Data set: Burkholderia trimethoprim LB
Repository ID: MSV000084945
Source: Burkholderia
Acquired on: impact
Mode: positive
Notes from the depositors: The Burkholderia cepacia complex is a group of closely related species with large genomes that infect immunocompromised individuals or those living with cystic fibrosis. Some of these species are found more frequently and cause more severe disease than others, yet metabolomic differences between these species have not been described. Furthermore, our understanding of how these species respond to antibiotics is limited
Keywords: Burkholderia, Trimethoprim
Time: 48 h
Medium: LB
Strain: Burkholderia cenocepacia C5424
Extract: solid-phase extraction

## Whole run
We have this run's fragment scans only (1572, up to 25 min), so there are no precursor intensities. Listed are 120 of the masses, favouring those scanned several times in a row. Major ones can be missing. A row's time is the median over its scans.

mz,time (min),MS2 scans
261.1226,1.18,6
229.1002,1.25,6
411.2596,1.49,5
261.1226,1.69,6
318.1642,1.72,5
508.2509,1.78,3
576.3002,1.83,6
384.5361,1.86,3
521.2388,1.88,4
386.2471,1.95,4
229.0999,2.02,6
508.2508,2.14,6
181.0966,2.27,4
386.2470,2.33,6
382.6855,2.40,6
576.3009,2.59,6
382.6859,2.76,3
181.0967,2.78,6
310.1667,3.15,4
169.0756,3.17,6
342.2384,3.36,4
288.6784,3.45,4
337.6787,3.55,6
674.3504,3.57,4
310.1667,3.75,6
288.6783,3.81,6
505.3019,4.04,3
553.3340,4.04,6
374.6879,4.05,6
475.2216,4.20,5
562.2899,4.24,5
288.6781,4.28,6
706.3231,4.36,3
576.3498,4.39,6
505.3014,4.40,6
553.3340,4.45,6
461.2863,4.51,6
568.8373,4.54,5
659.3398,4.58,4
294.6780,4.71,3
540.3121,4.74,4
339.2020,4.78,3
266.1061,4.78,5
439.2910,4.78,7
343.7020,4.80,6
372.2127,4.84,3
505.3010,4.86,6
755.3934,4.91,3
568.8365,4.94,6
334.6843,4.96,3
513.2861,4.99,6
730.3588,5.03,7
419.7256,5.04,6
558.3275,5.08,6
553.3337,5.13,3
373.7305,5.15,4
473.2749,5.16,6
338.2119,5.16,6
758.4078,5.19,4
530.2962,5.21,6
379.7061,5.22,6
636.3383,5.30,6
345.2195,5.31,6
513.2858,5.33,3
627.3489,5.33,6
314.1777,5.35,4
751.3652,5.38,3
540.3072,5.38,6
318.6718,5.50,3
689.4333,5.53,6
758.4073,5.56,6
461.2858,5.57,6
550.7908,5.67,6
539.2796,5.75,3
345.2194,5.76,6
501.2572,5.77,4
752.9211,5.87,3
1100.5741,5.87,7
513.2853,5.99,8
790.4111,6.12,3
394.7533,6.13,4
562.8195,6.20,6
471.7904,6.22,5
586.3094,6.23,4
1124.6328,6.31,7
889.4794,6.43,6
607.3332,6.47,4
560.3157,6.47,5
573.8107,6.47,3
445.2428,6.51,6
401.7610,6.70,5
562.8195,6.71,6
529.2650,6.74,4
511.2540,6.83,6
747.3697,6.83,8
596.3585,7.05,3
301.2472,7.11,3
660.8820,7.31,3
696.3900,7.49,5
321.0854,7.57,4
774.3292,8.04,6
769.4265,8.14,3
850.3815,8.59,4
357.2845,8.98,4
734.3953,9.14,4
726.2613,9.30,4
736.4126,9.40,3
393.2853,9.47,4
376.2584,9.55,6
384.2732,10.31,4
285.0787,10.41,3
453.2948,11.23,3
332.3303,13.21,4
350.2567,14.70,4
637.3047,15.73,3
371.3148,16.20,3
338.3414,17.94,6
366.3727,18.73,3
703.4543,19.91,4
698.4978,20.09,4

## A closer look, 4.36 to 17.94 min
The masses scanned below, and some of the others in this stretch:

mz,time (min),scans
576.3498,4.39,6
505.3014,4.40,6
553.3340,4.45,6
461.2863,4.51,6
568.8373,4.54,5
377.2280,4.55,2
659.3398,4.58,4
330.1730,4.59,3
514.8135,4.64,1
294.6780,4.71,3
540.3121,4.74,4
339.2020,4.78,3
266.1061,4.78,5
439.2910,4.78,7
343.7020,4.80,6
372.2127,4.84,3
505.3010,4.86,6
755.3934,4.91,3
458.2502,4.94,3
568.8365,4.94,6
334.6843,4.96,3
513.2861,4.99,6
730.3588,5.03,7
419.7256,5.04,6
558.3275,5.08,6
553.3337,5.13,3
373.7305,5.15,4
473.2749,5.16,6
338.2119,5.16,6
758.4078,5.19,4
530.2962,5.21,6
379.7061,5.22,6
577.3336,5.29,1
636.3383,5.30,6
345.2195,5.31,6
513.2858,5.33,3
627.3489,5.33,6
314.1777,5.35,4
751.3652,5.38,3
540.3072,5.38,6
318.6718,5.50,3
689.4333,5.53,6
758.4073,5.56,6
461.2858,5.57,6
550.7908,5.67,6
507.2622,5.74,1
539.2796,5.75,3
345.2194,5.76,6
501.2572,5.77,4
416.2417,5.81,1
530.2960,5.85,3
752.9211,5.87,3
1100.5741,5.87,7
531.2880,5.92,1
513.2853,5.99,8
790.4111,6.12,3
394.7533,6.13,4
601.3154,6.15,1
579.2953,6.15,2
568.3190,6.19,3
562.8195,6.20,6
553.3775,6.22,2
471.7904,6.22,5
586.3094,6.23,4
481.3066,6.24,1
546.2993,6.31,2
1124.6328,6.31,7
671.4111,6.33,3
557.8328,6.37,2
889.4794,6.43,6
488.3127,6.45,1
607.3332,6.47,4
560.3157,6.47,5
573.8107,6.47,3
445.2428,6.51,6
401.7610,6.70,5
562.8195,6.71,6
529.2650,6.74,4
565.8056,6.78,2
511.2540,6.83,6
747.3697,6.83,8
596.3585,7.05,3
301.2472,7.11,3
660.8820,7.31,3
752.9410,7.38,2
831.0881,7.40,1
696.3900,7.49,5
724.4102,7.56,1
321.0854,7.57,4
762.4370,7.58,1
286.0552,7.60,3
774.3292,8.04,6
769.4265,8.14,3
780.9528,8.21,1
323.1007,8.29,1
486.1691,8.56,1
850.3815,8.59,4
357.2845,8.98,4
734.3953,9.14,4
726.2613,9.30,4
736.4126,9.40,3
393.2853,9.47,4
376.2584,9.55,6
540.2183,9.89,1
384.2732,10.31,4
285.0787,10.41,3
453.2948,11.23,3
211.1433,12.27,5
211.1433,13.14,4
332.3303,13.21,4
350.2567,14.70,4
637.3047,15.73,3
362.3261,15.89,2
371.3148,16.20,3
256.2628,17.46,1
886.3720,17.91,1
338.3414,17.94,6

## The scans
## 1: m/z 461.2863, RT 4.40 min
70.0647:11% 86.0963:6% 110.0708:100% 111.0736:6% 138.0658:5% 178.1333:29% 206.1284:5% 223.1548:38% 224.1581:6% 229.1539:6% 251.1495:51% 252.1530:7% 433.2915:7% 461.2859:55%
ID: By mass alone: 86.0963 C5H12N+, 70.0647 C4H8N+. Formula: undetermined. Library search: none.

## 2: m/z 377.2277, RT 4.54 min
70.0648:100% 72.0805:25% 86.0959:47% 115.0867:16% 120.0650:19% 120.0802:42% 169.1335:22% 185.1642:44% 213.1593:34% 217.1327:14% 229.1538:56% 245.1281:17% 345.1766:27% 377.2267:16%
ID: By mass alone: 169.1335 C9H17N2O+, 120.0802 C8H10N+, 120.0650 C4H10NO3+, 115.0867 C5H11N2O+, 86.0959 C5H12N+, 72.0805 C4H10N+, 70.0648 C4H8N+. Possible markers: 120.0802 (phenylalanine immonium), 86.0959 (leucine or isoleucine immonium), 70.0648 (proline immonium). Formula candidates: C17H33N2O7+ 0.32. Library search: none.

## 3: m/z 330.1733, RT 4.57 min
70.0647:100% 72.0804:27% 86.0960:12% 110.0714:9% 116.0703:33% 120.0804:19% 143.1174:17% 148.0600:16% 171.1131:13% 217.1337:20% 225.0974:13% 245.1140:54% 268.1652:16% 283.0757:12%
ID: By mass alone: 120.0804 C8H10N+, 116.0703 C5H10NO2+, 86.0960 C5H12N+, 72.0804 C4H10N+, 70.0647 C4H8N+. Possible markers: 120.0804 (phenylalanine immonium), 70.0647 (proline immonium). Formula: undetermined. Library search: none.

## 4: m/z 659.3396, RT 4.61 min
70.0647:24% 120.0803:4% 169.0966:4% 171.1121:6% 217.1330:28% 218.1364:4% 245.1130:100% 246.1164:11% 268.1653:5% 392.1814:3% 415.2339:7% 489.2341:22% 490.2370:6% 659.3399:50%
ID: [M+H]+ of C32H46N6O9; probably CC(NC(=O)C(N)C(C)C)C(=O)N1CCCC1C(=O)NC(Cc1ccccc1)C(=O)N1CCCC1C(=O)NC(CCC(=O)O)C(=O)O or a near isomer. Estimated probability 0.79. Likely class: Carboxylic acids and derivatives.
Fragment ions:
659.3399 C32H47N6O9+ precursor
268.1653 C13H22N3O3+
217.1330 C13H17N2O+
171.1121 C8H15N2O2+
169.0966 C8H13N2O2+
70.0647 C4H8N+

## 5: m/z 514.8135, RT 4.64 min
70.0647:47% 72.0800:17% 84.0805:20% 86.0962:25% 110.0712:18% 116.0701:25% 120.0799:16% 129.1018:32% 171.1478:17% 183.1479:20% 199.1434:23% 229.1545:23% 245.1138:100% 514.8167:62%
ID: By mass alone: 120.0799 C8H10N+, 116.0701 C5H10NO2+, 86.0962 C5H12N+, 84.0805 C5H10N+, 72.0800 C4H10N+, 70.0647 C4H8N+. Possible markers: 120.0799 (phenylalanine immonium), 86.0962 (leucine or isoleucine immonium), 84.0805 (lysine or pipecolate immonium). Formula: undetermined. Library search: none.

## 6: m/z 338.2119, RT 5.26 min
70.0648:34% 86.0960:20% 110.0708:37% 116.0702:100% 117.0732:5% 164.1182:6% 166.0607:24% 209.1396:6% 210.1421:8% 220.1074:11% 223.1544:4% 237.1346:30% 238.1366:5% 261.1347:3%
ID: By mass alone: 116.0702 C5H10NO2+, 86.0960 C5H12N+, 70.0648 C4H8N+. Possible markers: 86.0960 (leucine or isoleucine immonium), 70.0648 (proline immonium). Formula: undetermined. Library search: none.

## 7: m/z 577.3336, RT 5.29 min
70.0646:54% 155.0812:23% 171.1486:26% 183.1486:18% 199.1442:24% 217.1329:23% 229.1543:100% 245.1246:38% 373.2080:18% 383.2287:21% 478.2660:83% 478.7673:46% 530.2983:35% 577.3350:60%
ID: By mass alone: 70.0646 C4H8N+. Possible markers: 70.0646 (proline immonium). Formula: undetermined. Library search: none.

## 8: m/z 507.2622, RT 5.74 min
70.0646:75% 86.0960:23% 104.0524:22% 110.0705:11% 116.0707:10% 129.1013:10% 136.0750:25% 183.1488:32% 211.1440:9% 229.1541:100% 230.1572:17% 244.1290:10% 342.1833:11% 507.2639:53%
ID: Ion C25H39N4O5S+, likely [M+H]+ of C25H38N4O5S; structure open. A better scan would help confirm this. Estimated probability 0.91.
Fragment ions:
507.2639 C25H39N4O5S+ precursor
244.1290 C10H18N3O4+
211.1440 C11H19N2O2+
183.1488 C10H19N2O+
136.0750 C8H10NO+
129.1013 C6H13N2O+
116.0707 C5H10NO2+
110.0705 C5H8N3+
104.0524 C4H10NS+
86.0960 C5H12N+
70.0646 C4H8N+

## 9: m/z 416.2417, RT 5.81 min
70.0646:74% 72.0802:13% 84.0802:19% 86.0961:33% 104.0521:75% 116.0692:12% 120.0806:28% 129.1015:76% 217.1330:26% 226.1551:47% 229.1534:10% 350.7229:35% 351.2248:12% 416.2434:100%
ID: By mass alone: 120.0806 C8H10N+, 116.0692 C5H10NO2+, 86.0961 C5H12N+, 84.0802 C5H10N+, 72.0802 C4H10N+, 70.0646 C4H8N+. Possible markers: 120.0806 (phenylalanine immonium), 86.0961 (leucine or isoleucine immonium), 84.0802 (lysine or pipecolate immonium). Formula: undetermined. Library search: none.

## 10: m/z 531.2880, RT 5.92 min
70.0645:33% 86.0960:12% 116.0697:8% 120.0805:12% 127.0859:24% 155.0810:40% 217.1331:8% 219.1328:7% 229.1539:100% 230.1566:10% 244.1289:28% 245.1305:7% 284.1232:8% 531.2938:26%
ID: By mass alone: 120.0805 C8H10N+, 116.0697 C5H10NO2+, 86.0960 C5H12N+, 70.0645 C4H8N+. Possible markers: 70.0645 (proline immonium). Formula: undetermined. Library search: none.

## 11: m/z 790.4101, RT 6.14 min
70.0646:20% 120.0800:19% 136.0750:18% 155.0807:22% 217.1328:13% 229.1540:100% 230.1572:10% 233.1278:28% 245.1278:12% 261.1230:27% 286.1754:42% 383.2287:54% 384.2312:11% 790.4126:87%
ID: [M+H]+ of C41H55N7O9; probably CCC(C)C(NC(=O)C1CCCN1C(=O)CNC(=O)C1CCCN1C(=O)C(Cc1ccccc1)NC(=O)C1CCCN1C(=O)C(N)Cc1ccc(O)cc1)C(=O)O or a near isomer. Estimated probability 0.73.
Fragment ions:
790.4126 C41H56N7O9+ precursor
261.1230 C14H17N2O3+
245.1278 C14H17N2O2+
233.1278 C13H17N2O2+
217.1328 C13H17N2O+
155.0807 C7H11N2O2+
136.0750 C8H10NO+
120.0800 C8H10N+
70.0646 C4H8N+

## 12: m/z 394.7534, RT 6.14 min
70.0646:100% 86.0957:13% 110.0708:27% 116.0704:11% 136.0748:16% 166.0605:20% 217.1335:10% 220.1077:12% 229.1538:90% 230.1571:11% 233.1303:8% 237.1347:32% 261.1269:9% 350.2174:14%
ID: By mass alone: 116.0704 C5H10NO2+, 86.0957 C5H12N+, 70.0646 C4H8N+. Possible markers: 70.0646 (proline immonium). Formula: undetermined. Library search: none.

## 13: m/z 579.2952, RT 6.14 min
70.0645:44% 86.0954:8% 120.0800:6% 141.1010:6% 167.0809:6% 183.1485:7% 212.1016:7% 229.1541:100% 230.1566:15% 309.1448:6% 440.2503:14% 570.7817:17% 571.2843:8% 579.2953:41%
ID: By mass alone: 120.0800 C8H10N+, 86.0954 C5H12N+, 70.0645 C4H8N+. Possible markers: 70.0645 (proline immonium). Formula: undetermined. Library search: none.

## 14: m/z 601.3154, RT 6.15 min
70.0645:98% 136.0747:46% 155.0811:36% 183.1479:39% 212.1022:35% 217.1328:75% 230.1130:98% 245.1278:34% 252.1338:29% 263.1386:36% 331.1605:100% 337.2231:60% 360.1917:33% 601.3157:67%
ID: By mass alone: 70.0645 C4H8N+. Possible markers: 70.0645 (proline immonium). Formula: undetermined. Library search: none.

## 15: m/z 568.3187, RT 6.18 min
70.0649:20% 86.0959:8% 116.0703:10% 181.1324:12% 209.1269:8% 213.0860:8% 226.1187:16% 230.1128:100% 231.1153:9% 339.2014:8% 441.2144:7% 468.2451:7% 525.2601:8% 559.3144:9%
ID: By mass alone: 116.0703 C5H10NO2+, 86.0959 C5H12N+, 70.0649 C4H8N+. Possible markers: 70.0649 (proline immonium). Formula: undetermined. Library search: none.

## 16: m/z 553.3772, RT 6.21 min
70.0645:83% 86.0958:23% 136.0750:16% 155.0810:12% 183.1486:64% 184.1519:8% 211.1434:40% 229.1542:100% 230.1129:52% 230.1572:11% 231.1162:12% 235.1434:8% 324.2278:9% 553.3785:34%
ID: Ion C28H50N5O6+, likely [M+H]+ of C28H49N5O6; structure open. What was isolated is the M+1 isotope of that ion. Estimated probability 0.92.

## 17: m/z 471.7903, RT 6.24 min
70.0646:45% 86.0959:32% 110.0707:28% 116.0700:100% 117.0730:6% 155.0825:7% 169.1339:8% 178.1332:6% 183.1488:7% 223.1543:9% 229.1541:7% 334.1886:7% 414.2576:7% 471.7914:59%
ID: By mass alone: 169.1339 C9H17N2O+, 116.0700 C5H10NO2+, 86.0959 C5H12N+, 70.0646 C4H8N+. Possible markers: 86.0959 (leucine or isoleucine immonium), 70.0646 (proline immonium). Formula: undetermined. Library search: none.

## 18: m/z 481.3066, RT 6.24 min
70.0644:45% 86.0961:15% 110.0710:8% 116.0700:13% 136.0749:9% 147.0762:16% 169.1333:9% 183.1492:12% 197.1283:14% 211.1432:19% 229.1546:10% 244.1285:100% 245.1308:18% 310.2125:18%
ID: By mass alone: 116.0700 C5H10NO2+, 86.0961 C5H12N+, 70.0644 C4H8N+. Possible markers: 70.0644 (proline immonium). Formula: undetermined. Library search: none.

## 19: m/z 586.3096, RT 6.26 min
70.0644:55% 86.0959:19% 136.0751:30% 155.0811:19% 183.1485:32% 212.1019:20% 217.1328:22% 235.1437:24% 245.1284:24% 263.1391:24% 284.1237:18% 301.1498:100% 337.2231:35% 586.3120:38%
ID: Ion formula probably C26H44N5O10+. The call may need more than this one scan. Estimated probability 0.50.
Fragment ions:
586.3120 C26H44N5O10+ precursor
284.1237 C12H18N3O5+
263.1391 C14H19N2O3+
245.1284 C14H17N2O2+
235.1437 C13H19N2O2+
217.1328 C13H17N2O+
212.1019 C9H14N3O3+
183.1485 C10H19N2O+
155.0811 C7H11N2O2+
136.0751 C8H10NO+
86.0959 C5H12N+
70.0644 C4H8N+

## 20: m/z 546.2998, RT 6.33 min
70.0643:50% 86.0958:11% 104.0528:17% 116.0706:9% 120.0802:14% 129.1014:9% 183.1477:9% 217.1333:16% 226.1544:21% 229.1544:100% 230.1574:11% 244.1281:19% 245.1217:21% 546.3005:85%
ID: Ion formula probably C30H44NO8+. The call may need more than this one scan.

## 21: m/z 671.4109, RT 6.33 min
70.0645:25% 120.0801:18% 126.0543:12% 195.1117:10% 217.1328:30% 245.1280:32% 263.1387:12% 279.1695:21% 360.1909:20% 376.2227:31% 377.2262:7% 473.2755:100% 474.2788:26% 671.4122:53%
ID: [M+H]+ of C35H54N6O7; a weak lead is CC(C)CC(NC(=O)C(Cc1ccccc1)NC(=O)C1CCCN1C(=O)C1CCCN1C(=O)C(NC(=O)C(N)C(C)C)C(C)C)C(=O)O or something close to it. Estimated probability 0.57.
Fragment ions:
671.4122 C35H55N6O7+ precursor
473.2755 C25H37N4O5+
376.2227 C20H30N3O4+
360.1909 C19H26N3O4+
279.1695 C15H23N2O3+
263.1387 C14H19N2O3+
245.1280 C14H17N2O2+
217.1328 C13H17N2O+
195.1117 C10H15N2O2+
126.0543 C6H8NO2+
120.0801 C8H10N+
70.0645 C4H8N+

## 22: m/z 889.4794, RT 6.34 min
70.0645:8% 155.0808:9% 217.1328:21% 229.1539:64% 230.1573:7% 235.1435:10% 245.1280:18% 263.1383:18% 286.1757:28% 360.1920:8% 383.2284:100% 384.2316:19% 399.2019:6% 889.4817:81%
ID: [M+H]+ of C46H64N8O10; a weak lead is CCC(C)C(NC(=O)C1CCCN1C(=O)CNC(=O)C1CCCN1C(=O)C(Cc1ccccc1)NC(=O)C1CCCN1C(=O)C(Cc1ccc(O)cc1)NC(=O)C(N)C(C)C)C(=O)O or something close to it. Estimated probability 0.51.
Fragment ions:
889.4817 C46H65N8O10+ precursor
263.1383 C14H19N2O3+
245.1280 C14H17N2O2+
235.1435 C13H19N2O2+
217.1328 C13H17N2O+
155.0808 C7H11N2O2+
70.0645 C4H8N+
Chance of each structure for C46H64N8O10 [M+H]+:
CCC(C)C(NC(=O)C1CCCN1C(=O)CNC(=O)C1CCCN1C(=O)C(Cc1ccccc1)NC(=O)C1CCCN1C(=O)C(Cc1ccc(O)cc1)NC(=O)C(N)C(C)C)C(=O)O, p=0.38
none of these, p=0.62

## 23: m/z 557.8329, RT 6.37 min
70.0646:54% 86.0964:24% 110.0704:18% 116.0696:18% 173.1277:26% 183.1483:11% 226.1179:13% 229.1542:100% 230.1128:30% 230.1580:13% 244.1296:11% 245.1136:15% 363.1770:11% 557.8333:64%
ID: By mass alone: 116.0696 C5H10NO2+, 110.0704 C5H8N3+, 86.0964 C5H12N+, 70.0646 C4H8N+. Possible markers: 110.0704 (histidine immonium), 86.0964 (leucine or isoleucine immonium), 70.0646 (proline immonium). Formula: undetermined. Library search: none.

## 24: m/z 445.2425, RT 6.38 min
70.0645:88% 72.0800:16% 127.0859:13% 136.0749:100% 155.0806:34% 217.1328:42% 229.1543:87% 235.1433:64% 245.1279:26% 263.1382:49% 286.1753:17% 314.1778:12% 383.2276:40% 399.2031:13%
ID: By mass alone: 72.0800 C4H10N+, 70.0645 C4H8N+. Possible markers: 70.0645 (proline immonium). Formula candidates: C23H33N4O5+ 0.13. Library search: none.

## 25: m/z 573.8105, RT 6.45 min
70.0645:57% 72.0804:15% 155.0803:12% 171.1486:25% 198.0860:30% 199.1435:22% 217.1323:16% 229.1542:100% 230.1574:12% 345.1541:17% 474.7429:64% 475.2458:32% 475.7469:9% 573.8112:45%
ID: By mass alone: 72.0804 C4H10N+, 70.0645 C4H8N+. Possible markers: 70.0645 (proline immonium). Formula: undetermined. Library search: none.

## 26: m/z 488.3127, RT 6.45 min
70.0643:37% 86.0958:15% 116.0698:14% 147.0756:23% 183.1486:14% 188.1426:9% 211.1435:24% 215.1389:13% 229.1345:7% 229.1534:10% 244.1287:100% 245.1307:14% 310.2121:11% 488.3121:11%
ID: By mass alone: 147.0756 C5H11N2O3+, 116.0698 C5H10NO2+, 86.0958 C5H12N+, 70.0643 C4H8N+. Possible markers: 86.0958 (leucine or isoleucine immonium), 70.0643 (proline immonium). Formula: undetermined. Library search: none.

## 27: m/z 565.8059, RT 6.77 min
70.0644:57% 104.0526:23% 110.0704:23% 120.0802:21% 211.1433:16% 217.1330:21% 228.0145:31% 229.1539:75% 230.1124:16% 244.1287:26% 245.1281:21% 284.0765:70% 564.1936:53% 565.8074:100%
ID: By mass alone: 120.0802 C8H10N+, 110.0704 C5H8N3+, 70.0644 C4H8N+. Possible markers: 120.0802 (phenylalanine immonium), 110.0704 (histidine immonium), 70.0644 (proline immonium). Formula: undetermined. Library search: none.

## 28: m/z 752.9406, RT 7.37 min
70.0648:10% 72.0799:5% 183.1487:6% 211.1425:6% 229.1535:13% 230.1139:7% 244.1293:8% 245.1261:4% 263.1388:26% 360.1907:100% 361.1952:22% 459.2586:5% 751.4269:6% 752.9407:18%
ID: By mass alone: 72.0799 C4H10N+, 70.0648 C4H8N+. Formula: undetermined. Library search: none.

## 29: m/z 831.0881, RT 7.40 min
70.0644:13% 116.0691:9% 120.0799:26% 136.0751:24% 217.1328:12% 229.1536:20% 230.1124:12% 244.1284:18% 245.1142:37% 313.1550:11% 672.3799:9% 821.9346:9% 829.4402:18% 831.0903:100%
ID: By mass alone: 120.0799 C8H10N+, 116.0691 C5H10NO2+, 70.0644 C4H8N+. Possible markers: 120.0799 (phenylalanine immonium), 70.0644 (proline immonium). Formula: undetermined. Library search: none.

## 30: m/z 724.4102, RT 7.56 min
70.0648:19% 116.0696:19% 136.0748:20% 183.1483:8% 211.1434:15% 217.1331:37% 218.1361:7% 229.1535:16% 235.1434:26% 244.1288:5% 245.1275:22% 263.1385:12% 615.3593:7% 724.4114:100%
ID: By mass alone: 116.0696 C5H10NO2+, 70.0648 C4H8N+. Possible markers: 70.0648 (proline immonium). Formula: undetermined. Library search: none.

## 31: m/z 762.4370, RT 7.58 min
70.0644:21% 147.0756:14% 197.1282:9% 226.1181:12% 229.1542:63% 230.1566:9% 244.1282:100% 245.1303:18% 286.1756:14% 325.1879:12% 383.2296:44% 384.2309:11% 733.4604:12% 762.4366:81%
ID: By mass alone: 147.0756 C5H11N2O3+, 70.0644 C4H8N+. Possible markers: 70.0644 (proline immonium). Formula: undetermined. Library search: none.

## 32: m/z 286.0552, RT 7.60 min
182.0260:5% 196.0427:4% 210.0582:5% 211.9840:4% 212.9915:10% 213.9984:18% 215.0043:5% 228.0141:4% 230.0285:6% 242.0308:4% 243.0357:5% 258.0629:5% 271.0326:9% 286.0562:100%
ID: Formula candidates: C12H16NO3S2+ 0.20; C9H12ClF3N3O2+ 0.12. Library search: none.

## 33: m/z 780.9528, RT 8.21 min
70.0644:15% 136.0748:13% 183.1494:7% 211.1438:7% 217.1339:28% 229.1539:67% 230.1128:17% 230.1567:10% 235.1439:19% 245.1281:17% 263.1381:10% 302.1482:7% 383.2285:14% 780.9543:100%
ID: By mass alone: 70.0644 C4H8N+. Possible markers: 70.0644 (proline immonium). Formula: undetermined. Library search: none.

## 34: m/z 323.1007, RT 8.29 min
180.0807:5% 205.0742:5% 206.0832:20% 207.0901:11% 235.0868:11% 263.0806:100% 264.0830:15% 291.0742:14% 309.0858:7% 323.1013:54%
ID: Tentatively COC(=O)c1cc2c([nH]c3ccccc32)c(-c2ccc(CO)o2)n1 (C18H14N2O4, [M+H]+). Estimated probability 0.51.
Fragment ions:
323.1013 C18H15N2O4+ precursor
309.0858 C17H13N2O4+ loss of CH2
291.0742 C17H11N2O3+ loss of CH4O
263.0806 C16H11N2O2+ loss of C2H4O2
235.0868 C15H11N2O+ loss of C3H4O3
207.0901 C14H11N2+
206.0832 C14H10N2+•
205.0742 C14H9N2+
180.0807 C13H10N+
Chance of each structure for C18H14N2O4 [M+H]+:
COC(=O)c1cc2c([nH]c3ccccc32)c(-c2ccc(CO)o2)n1, p=0.51
none of these, p=0.49

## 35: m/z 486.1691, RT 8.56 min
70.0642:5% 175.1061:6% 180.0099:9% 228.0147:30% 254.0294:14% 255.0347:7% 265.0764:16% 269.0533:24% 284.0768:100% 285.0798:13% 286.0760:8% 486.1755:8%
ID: Formula candidates: C20H28N3O11+ 0.11. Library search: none.

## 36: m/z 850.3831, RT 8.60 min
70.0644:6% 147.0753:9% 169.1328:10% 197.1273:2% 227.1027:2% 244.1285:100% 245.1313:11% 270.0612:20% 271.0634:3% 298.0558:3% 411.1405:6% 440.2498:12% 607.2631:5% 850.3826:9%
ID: By mass alone: 147.0753 C5H11N2O3+, 70.0644 C4H8N+. Formula: undetermined. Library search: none.

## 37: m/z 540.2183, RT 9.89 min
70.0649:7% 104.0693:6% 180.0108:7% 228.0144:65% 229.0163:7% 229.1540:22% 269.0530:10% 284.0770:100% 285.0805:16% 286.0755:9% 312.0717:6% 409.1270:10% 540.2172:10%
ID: By mass alone: 104.0693 C4H10NO2+, 70.0649 C4H8N+. Formula candidates: C27H35NNaO9+ 0.25. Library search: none.

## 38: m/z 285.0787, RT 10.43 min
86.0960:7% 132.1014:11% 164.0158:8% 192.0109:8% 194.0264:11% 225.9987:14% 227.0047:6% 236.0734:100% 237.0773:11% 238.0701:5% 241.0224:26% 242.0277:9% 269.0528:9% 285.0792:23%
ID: Ion formula probably C13H18NO2S2+. What was isolated is the M+1 isotope of that ion. Estimated probability 0.73.

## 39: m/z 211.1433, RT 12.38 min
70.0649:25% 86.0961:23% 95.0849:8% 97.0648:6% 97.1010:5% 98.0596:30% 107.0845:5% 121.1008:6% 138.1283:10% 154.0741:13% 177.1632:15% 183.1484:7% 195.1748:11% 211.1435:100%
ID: [M+H]+ of C11H18N2O2; probably Cyclo(proline-leucine), CC(C)CC1NC(=O)C2CCCN2C1=O or a near isomer. Estimated probability 0.83. Likely class: Carboxylic acids and derivatives.
Fragment ions:
211.1435 C11H19N2O2+ precursor
183.1484 C10H19N2O+ loss of CO
154.0741 C7H10N2O2+•
138.1283 C9H16N+ loss of C2H3NO2
121.1008 C9H13+ loss of C2H6N2O2
107.0845 C8H11+
98.0596 C5H8NO+
97.1010 C7H13+
97.0648 C6H9O+
95.0849 C7H11+
86.0961 C5H12N+
70.0649 C4H8N+

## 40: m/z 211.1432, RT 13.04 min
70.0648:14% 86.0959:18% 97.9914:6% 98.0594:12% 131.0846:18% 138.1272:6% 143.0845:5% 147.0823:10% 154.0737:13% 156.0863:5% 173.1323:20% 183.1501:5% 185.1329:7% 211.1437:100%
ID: Ion C11H19N2O2+, likely [M+H]+ of C11H18N2O2; structure open. Estimated probability 0.97. Likely class: Carboxylic acids and derivatives.
Fragment ions:
211.1437 C11H19N2O2+ precursor
154.0737 C7H10N2O2+•
138.1272 C9H16N+ loss of C2H3NO2
131.0846 C10H11+
98.0594 C5H8NO+
86.0959 C5H12N+
70.0648 C4H8N+
Chance of each structure for C11H18N2O2 [M+H]+:
Cyclo(proline-leucine), CC(C)CC1NC(=O)C2CCCN2C1=O, p=0.22
none of these, p=0.78

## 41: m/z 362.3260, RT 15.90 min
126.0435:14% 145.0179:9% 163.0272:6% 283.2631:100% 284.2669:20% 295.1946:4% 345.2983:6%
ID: [M+NH4]+ of C20H40O4; a weak lead is 2-(2-hydroxyethoxy)ethyl hexadecanoate, CCCCCCCCCCCCCCCC(=O)OCCOCCO or something close to it. Estimated probability 0.68. Likely class: Fatty Acyls.
Fragment ions:
345.2983 C20H41O4+ loss of NH3
283.2631 C18H35O2+

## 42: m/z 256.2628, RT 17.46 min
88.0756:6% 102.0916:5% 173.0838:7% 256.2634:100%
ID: The ion is C16H34NO+. May be an in-source fragment. Estimated probability 1.00.
Fragment ions:
256.2634 C16H34NO+ precursor
102.0916 C5H12NO+
88.0756 C4H10NO+

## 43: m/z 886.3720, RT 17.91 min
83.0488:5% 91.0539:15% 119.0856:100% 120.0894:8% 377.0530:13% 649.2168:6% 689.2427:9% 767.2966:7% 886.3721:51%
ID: Ion formula probably C53H59O8P2+. What was isolated is the M+1 isotope of that ion. Estimated probability 0.65.

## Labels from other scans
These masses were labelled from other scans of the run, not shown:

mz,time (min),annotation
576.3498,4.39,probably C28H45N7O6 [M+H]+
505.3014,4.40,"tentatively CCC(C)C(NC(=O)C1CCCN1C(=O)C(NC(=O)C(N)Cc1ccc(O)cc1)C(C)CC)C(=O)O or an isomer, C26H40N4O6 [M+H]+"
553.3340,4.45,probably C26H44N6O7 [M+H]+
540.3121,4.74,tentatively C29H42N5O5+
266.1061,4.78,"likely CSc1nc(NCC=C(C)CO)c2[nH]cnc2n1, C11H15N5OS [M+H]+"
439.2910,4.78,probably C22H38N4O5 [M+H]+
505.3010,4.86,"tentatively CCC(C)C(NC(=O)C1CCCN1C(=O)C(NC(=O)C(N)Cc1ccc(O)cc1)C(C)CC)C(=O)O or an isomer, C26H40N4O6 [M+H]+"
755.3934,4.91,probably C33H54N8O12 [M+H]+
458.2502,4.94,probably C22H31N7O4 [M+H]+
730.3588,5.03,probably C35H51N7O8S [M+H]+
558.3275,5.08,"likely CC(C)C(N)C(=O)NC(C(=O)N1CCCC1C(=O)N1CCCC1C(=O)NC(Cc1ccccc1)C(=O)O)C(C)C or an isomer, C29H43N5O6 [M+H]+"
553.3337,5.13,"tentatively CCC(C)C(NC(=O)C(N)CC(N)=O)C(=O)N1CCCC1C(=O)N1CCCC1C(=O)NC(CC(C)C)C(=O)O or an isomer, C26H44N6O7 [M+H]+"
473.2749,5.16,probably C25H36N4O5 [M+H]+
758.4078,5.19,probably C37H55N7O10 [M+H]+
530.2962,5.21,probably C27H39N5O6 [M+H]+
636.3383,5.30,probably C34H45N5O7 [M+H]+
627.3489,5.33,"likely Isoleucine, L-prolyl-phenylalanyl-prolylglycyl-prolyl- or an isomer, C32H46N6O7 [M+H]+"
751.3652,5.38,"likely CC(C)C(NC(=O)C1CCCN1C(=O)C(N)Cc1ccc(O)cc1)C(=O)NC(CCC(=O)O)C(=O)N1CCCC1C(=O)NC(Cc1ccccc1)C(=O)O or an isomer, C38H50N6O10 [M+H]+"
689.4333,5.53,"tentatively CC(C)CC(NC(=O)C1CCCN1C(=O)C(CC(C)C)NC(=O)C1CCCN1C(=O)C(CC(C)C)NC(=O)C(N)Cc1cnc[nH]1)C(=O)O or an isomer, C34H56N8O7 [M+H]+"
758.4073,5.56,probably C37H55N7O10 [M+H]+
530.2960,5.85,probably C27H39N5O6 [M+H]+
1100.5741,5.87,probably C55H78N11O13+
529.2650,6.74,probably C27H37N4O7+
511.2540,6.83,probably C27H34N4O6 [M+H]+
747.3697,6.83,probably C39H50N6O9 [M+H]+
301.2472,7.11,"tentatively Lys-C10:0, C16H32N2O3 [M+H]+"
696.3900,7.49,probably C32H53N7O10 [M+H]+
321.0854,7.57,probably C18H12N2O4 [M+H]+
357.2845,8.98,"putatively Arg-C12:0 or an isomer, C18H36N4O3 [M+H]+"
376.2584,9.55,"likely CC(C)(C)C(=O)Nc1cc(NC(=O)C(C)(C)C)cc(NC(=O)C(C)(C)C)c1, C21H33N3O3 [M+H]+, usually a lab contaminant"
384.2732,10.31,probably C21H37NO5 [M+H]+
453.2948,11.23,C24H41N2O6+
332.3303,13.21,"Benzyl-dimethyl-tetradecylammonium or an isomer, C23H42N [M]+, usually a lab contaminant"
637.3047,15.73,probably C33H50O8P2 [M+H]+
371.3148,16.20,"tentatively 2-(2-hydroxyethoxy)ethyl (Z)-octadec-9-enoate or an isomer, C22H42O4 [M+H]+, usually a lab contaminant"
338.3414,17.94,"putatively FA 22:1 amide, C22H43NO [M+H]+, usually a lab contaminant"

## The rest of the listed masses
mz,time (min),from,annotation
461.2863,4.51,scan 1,no label
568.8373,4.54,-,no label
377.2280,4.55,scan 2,no label
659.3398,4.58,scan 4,"likely CC(NC(=O)C(N)C(C)C)C(=O)N1CCCC1C(=O)NC(Cc1ccccc1)C(=O)N1CCCC1C(=O)NC(CCC(=O)O)C(=O)O or an isomer, C32H46N6O9 [M+H]+"
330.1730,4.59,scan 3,no label
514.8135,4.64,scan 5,no label
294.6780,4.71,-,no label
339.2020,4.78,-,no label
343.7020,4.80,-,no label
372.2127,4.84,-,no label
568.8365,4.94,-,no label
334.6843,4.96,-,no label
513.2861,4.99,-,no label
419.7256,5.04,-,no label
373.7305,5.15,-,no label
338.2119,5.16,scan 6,no label
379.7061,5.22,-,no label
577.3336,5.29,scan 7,no label
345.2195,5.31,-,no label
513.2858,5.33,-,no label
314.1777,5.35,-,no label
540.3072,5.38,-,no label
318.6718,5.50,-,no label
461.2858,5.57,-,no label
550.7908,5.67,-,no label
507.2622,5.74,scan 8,probably C25H38N4O5S [M+H]+
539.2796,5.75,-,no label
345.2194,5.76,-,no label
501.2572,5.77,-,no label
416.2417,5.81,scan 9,no label
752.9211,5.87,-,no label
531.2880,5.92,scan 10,no label
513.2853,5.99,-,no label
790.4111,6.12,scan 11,"likely CCC(C)C(NC(=O)C1CCCN1C(=O)CNC(=O)C1CCCN1C(=O)C(Cc1ccccc1)NC(=O)C1CCCN1C(=O)C(N)Cc1ccc(O)cc1)C(=O)O or an isomer, C41H55N7O9 [M+H]+"
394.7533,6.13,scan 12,no label
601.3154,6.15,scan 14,no label
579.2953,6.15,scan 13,no label
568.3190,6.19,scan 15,no label
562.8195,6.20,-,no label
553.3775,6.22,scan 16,perhaps an isotope peak of C28H50N5O6+
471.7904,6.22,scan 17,no label
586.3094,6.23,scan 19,tentatively C26H44N5O10+
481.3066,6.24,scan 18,no label
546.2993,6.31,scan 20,tentatively C30H44NO8+
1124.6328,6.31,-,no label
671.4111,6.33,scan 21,"tentatively CC(C)CC(NC(=O)C(Cc1ccccc1)NC(=O)C1CCCN1C(=O)C1CCCN1C(=O)C(NC(=O)C(N)C(C)C)C(C)C)C(=O)O or an isomer, C35H54N6O7 [M+H]+"
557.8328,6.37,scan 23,no label
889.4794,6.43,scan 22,"tentatively CCC(C)C(NC(=O)C1CCCN1C(=O)CNC(=O)C1CCCN1C(=O)C(Cc1ccccc1)NC(=O)C1CCCN1C(=O)C(Cc1ccc(O)cc1)NC(=O)C(N)C(C)C)C(=O)O or an isomer, C46H64N8O10 [M+H]+"
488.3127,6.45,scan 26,no label
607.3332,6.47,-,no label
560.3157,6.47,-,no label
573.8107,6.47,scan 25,no label
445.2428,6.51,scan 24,no label
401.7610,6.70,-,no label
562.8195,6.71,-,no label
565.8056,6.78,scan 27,no label
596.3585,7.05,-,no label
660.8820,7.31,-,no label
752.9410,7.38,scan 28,no label
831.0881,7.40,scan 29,no label
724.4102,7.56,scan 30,no label
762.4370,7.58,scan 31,no label
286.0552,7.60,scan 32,no label
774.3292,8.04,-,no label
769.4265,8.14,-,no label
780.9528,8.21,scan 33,no label
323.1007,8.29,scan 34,"tentatively COC(=O)c1cc2c([nH]c3ccccc32)c(-c2ccc(CO)o2)n1, C18H14N2O4 [M+H]+"
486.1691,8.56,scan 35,no label
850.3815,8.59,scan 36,no label
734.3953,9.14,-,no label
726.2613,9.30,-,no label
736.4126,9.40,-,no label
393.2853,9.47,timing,"probably [M+NH4]+ of the molecule that gives 376.2584 (C21H33N3O3), usually a lab contaminant"
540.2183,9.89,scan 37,no label
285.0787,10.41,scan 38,perhaps an isotope peak of C13H18NO2S2+
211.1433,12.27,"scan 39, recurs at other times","likely Cyclo(proline-leucine) or an isomer, C11H18N2O2 [M+H]+ (perhaps background, or a peak's tail)"
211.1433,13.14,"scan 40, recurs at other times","probably C11H18N2O2 [M+H]+ (perhaps background, or a peak's tail)"
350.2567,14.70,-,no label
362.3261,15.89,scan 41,"tentatively 2-(2-hydroxyethoxy)ethyl hexadecanoate or an isomer, C20H40O4 [M+NH4]+, usually a lab contaminant"
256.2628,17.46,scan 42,C16H34NO+
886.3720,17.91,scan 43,perhaps an isotope peak of C53H59O8P2+

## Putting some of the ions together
- At 9.55 min, 2 masses probably come from one molecule, likely CC(C)(C)C(=O)Nc1cc(NC(=O)C(C)(C)C)cc(NC(=O)C(C)(C)C)c1 (C21H33N3O3), usually a lab contaminant: 376.2584 [M+H]+ and 393.2853 [M+NH4]+.